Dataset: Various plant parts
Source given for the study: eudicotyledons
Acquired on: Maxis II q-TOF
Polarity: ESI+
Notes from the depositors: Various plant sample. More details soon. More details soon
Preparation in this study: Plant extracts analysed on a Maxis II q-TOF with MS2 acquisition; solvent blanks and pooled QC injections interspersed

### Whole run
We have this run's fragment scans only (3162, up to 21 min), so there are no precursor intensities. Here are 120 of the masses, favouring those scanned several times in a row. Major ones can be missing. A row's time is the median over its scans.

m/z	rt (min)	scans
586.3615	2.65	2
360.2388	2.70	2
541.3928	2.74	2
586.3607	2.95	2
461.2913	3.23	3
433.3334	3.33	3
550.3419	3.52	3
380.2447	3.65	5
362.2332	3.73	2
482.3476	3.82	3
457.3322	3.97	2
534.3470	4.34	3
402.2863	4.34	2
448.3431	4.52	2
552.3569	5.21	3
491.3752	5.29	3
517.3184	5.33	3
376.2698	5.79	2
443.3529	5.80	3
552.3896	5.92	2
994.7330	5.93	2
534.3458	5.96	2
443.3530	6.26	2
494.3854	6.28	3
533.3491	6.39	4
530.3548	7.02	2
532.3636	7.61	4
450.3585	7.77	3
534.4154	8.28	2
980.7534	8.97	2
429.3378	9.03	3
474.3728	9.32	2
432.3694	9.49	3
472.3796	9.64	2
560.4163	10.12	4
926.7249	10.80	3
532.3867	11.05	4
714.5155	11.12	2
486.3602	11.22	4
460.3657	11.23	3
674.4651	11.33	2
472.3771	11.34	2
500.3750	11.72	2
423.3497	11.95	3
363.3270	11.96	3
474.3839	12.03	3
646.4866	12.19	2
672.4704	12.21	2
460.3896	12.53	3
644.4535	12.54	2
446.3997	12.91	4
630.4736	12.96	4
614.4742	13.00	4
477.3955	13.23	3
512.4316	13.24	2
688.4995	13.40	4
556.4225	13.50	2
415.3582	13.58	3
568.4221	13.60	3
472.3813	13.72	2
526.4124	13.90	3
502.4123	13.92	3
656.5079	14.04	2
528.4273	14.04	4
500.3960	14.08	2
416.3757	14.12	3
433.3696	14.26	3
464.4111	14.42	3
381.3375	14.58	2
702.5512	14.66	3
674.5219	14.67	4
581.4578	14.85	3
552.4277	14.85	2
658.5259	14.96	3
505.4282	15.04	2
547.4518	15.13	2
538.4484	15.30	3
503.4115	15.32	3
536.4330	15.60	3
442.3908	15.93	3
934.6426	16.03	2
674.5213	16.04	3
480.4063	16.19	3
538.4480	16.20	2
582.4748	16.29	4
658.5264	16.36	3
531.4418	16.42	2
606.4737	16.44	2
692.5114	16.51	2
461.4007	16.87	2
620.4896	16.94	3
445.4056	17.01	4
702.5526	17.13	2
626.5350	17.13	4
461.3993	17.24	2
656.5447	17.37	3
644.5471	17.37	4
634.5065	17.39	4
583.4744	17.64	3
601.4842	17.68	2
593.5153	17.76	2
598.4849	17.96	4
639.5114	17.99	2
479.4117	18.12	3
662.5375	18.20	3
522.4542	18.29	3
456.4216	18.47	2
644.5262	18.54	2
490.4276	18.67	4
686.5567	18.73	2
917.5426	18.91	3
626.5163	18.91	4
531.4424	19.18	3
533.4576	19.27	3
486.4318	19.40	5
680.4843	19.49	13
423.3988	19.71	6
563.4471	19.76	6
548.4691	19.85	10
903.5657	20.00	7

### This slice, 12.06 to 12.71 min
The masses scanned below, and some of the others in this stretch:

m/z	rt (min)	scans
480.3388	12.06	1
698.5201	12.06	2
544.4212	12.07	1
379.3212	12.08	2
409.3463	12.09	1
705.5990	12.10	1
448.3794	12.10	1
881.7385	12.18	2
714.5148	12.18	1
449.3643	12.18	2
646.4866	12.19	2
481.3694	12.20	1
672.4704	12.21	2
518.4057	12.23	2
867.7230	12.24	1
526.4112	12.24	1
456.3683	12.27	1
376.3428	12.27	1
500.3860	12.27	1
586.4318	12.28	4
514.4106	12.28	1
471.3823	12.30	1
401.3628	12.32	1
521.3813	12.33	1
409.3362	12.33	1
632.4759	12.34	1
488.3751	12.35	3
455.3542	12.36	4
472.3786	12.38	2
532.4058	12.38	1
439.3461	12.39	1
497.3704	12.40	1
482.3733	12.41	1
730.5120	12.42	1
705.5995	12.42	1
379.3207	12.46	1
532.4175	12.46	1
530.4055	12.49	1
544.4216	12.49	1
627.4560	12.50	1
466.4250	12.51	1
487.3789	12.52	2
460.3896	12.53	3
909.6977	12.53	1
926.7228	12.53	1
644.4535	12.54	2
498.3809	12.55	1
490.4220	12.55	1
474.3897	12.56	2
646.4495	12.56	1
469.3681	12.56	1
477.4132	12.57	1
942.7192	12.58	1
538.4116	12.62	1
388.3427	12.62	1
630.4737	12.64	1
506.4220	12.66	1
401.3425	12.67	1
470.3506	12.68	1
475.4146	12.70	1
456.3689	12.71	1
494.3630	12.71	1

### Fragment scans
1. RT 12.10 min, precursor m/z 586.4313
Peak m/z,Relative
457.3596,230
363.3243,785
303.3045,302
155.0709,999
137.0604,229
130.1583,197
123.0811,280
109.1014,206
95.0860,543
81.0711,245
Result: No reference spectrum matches. No confident formula. Fragments with one fitting formula: 109.1014 C8H13+, 95.0860 C7H11+, 81.0711 C6H9+.

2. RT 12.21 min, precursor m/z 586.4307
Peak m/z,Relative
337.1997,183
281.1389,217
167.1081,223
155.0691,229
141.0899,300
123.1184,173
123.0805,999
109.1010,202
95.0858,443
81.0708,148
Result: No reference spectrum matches. No confident formula. Fragments with one fitting formula: 109.1010 C8H13+, 95.0858 C7H11+, 81.0708 C6H9+.

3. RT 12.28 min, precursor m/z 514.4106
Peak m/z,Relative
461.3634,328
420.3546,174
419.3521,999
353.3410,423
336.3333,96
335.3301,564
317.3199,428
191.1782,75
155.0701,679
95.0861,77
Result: Ion C29H56NO6+, likely [M+NH4]+ of C29H52O6; structure open.
Assigned peaks: 95.0861: C7H11+; 155.0701: C8H11O3+; 317.3199: C23H41+; 335.3301: C23H43O+; 353.3410: C23H45O2+; 419.3521: C27H47O3+; 461.3634: C29H49O4+

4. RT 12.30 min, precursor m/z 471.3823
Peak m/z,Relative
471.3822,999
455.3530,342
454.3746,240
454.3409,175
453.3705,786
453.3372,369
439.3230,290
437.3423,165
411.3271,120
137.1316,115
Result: Ion formula probably C31H51O3+.

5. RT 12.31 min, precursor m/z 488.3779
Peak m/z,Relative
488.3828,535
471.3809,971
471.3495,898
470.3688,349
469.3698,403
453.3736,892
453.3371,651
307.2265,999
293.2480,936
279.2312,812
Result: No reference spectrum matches. No confident formula. Neutral losses: H2O to 470.3688.

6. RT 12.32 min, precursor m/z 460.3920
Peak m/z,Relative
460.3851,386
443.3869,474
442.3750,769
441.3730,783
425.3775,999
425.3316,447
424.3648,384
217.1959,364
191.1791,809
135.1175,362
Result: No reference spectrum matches. No confident formula.

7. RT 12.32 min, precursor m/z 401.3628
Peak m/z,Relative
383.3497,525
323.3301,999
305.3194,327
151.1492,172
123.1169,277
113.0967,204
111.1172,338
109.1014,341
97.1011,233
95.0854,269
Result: Ion C24H49O4+, likely [M+H]+ of C24H48O4; structure open.
Assigned peaks: 95.0854: C7H11+; 97.1011: C7H13+; 109.1014: C8H13+; 111.1172: C8H15+; 113.0967: C7H13O+; 151.1492: C11H19+; 305.3194: C22H41+; 323.3301: C22H43O+
Ranked candidates for C24H48O4 [M+H]+: 1,2-dihydroxyethyl docosanoate, CCCCCCCCCCCCCCCCCCCCCC(=O)OC(O)CO 0.08; 2,2-bis(hydroxymethyl)icosyl acetate, CCCCCCCCCCCCCCCCCCC(CO)(CO)COC(C)=O 0.03; none of these 0.89

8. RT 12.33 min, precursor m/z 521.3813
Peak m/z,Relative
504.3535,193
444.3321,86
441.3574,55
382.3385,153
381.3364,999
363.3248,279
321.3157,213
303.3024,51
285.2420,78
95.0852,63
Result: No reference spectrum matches. No confident formula. Neutral losses: NH3 to 504.3535. Fragments with one fitting formula: 95.0852 C7H11+.

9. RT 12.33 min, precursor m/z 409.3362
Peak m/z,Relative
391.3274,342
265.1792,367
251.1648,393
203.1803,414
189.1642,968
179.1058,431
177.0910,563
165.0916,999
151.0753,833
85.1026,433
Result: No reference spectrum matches. No confident formula. Neutral losses: H2O to 391.3274. Fragments with one fitting formula: 85.1026 C6H13+.

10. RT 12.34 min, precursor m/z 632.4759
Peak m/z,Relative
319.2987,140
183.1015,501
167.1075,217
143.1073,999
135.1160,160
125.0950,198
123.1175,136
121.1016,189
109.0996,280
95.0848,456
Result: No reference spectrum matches. No confident formula.

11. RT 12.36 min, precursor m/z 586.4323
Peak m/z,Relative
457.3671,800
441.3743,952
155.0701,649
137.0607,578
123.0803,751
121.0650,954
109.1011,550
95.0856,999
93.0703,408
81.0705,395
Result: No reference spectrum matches. Candidate ion formulas, none certain: C32H60NO8+ 0.53. If right, neutral C32H56O8, [M+NH4]+. Under C32H60NO8+: fragments: 457.3671 C30H49O3+, 441.3743 C30H49O2+, 155.0701 C8H11O3+, 137.0607 C8H9O2+, 123.0803 C8H11O+, 121.0650 C8H9O+, 109.1011 C8H13+, 95.0856 C7H11+, 93.0703 C7H9+, 81.0705 C6H9+.

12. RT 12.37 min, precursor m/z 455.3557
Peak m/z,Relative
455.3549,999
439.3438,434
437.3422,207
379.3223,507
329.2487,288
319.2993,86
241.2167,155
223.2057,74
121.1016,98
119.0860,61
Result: Ion formula probably C30H47O3+. A better scan would help confirm this.
Assigned peaks: 119.0860: C9H11+; 223.2057: C15H27O+; 241.2167: C15H29O2+; 319.2993: C22H39O+; 329.2487: C22H33O2+; 379.3223: C24H43O3+; 437.3422: C30H45O2+; 455.3549: C30H47O3+ (precursor)

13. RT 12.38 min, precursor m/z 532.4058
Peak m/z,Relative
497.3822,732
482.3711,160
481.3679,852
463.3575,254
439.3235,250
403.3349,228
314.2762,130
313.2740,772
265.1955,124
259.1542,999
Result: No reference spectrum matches. No confident formula.

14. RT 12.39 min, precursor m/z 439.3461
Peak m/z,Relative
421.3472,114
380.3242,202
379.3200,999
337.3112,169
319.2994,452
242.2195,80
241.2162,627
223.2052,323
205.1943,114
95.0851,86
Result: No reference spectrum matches. No confident formula.

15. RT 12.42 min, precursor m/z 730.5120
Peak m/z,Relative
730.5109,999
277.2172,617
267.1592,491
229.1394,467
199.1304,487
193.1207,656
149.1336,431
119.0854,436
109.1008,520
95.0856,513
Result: Composition C39H72NO11+; not identified further.

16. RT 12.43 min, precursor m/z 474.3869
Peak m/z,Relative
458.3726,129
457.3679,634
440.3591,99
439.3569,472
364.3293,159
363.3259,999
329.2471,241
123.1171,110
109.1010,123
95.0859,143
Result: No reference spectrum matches. No confident formula. Fragments with one fitting formula: 109.1010 C8H13+, 95.0859 C7H11+.

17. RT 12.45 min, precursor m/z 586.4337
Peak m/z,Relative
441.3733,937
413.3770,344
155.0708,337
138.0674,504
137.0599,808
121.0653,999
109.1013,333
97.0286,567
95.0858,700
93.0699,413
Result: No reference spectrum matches. Candidate ion formulas, none certain: C32H60NO8+ 0.47. Fragments with one fitting formula: 109.1013 C8H13+, 95.0858 C7H11+, 93.0699 C7H9+.

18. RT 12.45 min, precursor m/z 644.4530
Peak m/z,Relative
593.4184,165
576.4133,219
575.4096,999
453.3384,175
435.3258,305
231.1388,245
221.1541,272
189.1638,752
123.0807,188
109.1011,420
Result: Ion formula probably C38H62NO7+.
Assigned peaks: 109.1011: C8H13+; 123.0807: C8H11O+; 189.1638: C14H21+; 221.1541: C14H21O2+; 231.1388: C15H19O2+; 435.3258: C30H43O2+; 453.3384: C30H45O3+

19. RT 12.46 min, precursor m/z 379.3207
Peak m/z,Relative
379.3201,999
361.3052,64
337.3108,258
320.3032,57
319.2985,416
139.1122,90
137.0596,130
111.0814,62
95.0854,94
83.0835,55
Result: Ion formula probably C24H43O3+.
Assigned peaks: 95.0854: C7H11+; 111.0814: C7H11O+; 137.0596: C8H9O2+; 139.1122: C9H15O+; 337.3108: C22H41O2+; 379.3201: C24H43O3+ (precursor)

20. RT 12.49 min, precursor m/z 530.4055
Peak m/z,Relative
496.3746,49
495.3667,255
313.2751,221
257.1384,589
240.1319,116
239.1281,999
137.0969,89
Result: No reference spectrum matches. Candidate ion formulas, none certain: C29H56NO7+ 0.51. Under C29H56NO7+: assigned product ions: 495.3667 C29H51O6+, 313.2751 C19H37O3+, 257.1384 C13H21O5+, 239.1281 C13H19O4+, 137.0969 C9H13O+.

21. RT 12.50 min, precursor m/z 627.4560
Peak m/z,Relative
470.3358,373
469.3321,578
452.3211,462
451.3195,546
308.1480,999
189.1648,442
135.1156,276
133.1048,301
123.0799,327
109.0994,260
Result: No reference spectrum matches. No confident formula.

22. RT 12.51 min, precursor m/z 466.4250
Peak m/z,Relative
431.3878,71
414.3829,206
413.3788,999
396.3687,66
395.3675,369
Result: Ion formula probably C29H56NO3+. Likely class: Steroids and steroid derivatives.
Assigned peaks: 395.3675: C29H47+; 413.3788: C29H49O+; 431.3878: C29H51O2+

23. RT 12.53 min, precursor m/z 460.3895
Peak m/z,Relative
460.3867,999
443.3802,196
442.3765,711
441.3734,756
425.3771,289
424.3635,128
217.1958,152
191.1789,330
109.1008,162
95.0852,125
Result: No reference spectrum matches. No confident formula. Fragments with one fitting formula: 95.0852 C7H11+.

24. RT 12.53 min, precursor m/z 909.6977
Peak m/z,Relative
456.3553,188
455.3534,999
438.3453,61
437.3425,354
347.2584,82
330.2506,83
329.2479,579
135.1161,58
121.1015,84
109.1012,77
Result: Composition C60H93O6+; not identified further.
Assigned peaks: 109.1012: C8H13+; 329.2479: C22H33O2+; 347.2584: C22H35O3+; 437.3425: C30H45O2+; 455.3534: C30H47O3+

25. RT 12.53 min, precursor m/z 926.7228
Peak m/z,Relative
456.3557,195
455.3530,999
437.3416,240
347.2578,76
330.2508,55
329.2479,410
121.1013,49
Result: Composition C60H96NO6+; not identified further. Another ion of the same compound would help confirm this.
Assigned peaks: 329.2479: C22H33O2+; 347.2578: C22H35O3+; 437.3416: C30H45O2+; 455.3530: C30H47O3+

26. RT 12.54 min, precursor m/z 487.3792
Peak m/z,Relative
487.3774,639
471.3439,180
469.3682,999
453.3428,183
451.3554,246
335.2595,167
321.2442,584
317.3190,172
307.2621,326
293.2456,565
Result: Composition C31H51O4+; not identified further. A better scan would help confirm this.

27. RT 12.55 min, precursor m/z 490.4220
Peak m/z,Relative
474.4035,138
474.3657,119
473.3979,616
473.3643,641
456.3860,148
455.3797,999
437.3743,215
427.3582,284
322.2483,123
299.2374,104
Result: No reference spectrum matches. No confident formula. Neutral losses: NH3 to 473.3979.

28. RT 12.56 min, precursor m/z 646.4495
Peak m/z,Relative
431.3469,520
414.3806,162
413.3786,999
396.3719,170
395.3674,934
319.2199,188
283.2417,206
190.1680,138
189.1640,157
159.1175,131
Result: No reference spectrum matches. No confident formula.

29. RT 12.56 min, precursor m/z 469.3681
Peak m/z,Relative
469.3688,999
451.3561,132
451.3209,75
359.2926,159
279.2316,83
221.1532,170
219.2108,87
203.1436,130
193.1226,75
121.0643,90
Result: Ion formula probably C31H49O3+.
Assigned peaks: 121.0643: C8H9O+; 193.1226: C12H17O2+; 203.1436: C14H19O+; 219.2108: C16H27+; 221.1532: C14H21O2+; 279.2316: C18H31O2+; 451.3561: C31H47O2+; 469.3688: C31H49O3+ (precursor)

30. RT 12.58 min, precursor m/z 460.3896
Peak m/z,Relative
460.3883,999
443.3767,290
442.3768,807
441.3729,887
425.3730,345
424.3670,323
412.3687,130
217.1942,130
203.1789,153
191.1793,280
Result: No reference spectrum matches. No confident formula.

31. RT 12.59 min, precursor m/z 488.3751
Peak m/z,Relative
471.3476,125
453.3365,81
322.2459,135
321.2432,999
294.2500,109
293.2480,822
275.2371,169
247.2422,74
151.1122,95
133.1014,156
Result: Composition C30H50NO4+; not identified further.
Assigned peaks: 151.1122: C10H15O+; 247.2422: C18H31+; 275.2371: C19H31O+; 293.2480: C19H33O2+; 321.2432: C20H33O3+; 453.3365: C30H45O3+; 471.3476: C30H47O4+

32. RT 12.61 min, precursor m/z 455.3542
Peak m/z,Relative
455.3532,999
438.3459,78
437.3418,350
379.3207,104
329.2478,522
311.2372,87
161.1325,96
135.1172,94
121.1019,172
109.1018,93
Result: Composition C30H47O3+; not identified further.
Assigned peaks: 109.1018: C8H13+; 311.2372: C22H31O+; 329.2478: C22H33O2+; 379.3207: C24H43O3+; 437.3418: C30H45O2+; 455.3532: C30H47O3+ (precursor)

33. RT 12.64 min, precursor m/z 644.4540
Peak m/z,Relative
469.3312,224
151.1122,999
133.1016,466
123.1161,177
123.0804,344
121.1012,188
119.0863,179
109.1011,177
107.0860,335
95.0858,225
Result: Ion formula probably C38H62NO7+.
Assigned peaks: 95.0858: C7H11+; 107.0860: C8H11+; 109.1011: C8H13+; 119.0863: C9H11+; 123.0804: C8H11O+; 151.1122: C10H15O+; 469.3312: C30H45O4+

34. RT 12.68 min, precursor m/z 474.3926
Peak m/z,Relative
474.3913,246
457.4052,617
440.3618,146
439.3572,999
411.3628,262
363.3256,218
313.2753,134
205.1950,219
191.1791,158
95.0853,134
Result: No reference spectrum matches. No confident formula. Neutral losses: H2O + NH3 to 439.3572. Fragments with one fitting formula: 95.0853 C7H11+.

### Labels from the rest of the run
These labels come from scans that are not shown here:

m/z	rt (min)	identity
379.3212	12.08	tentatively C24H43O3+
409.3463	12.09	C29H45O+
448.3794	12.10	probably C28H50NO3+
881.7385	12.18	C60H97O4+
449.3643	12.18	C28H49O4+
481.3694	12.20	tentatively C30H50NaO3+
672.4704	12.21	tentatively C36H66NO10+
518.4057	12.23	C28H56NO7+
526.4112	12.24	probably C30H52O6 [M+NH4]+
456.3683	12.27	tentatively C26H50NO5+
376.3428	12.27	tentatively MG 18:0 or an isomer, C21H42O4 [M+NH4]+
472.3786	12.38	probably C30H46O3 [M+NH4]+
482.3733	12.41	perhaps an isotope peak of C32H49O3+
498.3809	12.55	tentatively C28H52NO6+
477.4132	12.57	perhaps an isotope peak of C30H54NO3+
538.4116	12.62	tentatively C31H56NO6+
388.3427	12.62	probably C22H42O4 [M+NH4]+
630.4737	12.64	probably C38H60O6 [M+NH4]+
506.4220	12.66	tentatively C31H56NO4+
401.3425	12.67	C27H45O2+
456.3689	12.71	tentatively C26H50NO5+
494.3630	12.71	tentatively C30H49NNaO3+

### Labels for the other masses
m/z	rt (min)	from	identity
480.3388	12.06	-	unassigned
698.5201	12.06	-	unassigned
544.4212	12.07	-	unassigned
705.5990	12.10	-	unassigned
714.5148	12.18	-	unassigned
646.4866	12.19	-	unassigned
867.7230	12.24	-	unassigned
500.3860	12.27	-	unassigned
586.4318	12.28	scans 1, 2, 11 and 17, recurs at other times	unassigned (perhaps background, or a peak's tail)
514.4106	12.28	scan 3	probably C29H52O6 [M+NH4]+
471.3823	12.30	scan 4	tentatively C31H51O3+
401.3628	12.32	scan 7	probably C24H48O4 [M+H]+
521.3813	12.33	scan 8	unassigned
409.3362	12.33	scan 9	unassigned
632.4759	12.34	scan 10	unassigned
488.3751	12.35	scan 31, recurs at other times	C30H50NO4+ (perhaps background, or a peak's tail)
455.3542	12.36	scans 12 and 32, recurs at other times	tentatively C30H47O3+ (perhaps background, or a peak's tail)
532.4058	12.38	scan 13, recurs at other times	unassigned (perhaps background, or a peak's tail)
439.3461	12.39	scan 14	unassigned
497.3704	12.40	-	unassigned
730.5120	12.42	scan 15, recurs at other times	probably C39H72NO11+ (perhaps background, or a peak's tail)
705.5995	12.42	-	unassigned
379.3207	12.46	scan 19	tentatively C24H43O3+
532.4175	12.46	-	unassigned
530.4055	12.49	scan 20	unassigned
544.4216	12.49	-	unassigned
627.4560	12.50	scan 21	unassigned
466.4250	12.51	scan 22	tentatively C29H56NO3+
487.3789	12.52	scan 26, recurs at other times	probably C31H51O4+ (perhaps background, or a peak's tail)
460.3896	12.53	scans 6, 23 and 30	unassigned
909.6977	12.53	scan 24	C60H93O6+
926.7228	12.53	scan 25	probably C60H96NO6+
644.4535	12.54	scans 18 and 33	tentatively C38H62NO7+
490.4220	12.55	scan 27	unassigned
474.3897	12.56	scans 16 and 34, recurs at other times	unassigned (perhaps background, or a peak's tail)
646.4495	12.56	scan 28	unassigned
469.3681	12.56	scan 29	tentatively C31H49O3+
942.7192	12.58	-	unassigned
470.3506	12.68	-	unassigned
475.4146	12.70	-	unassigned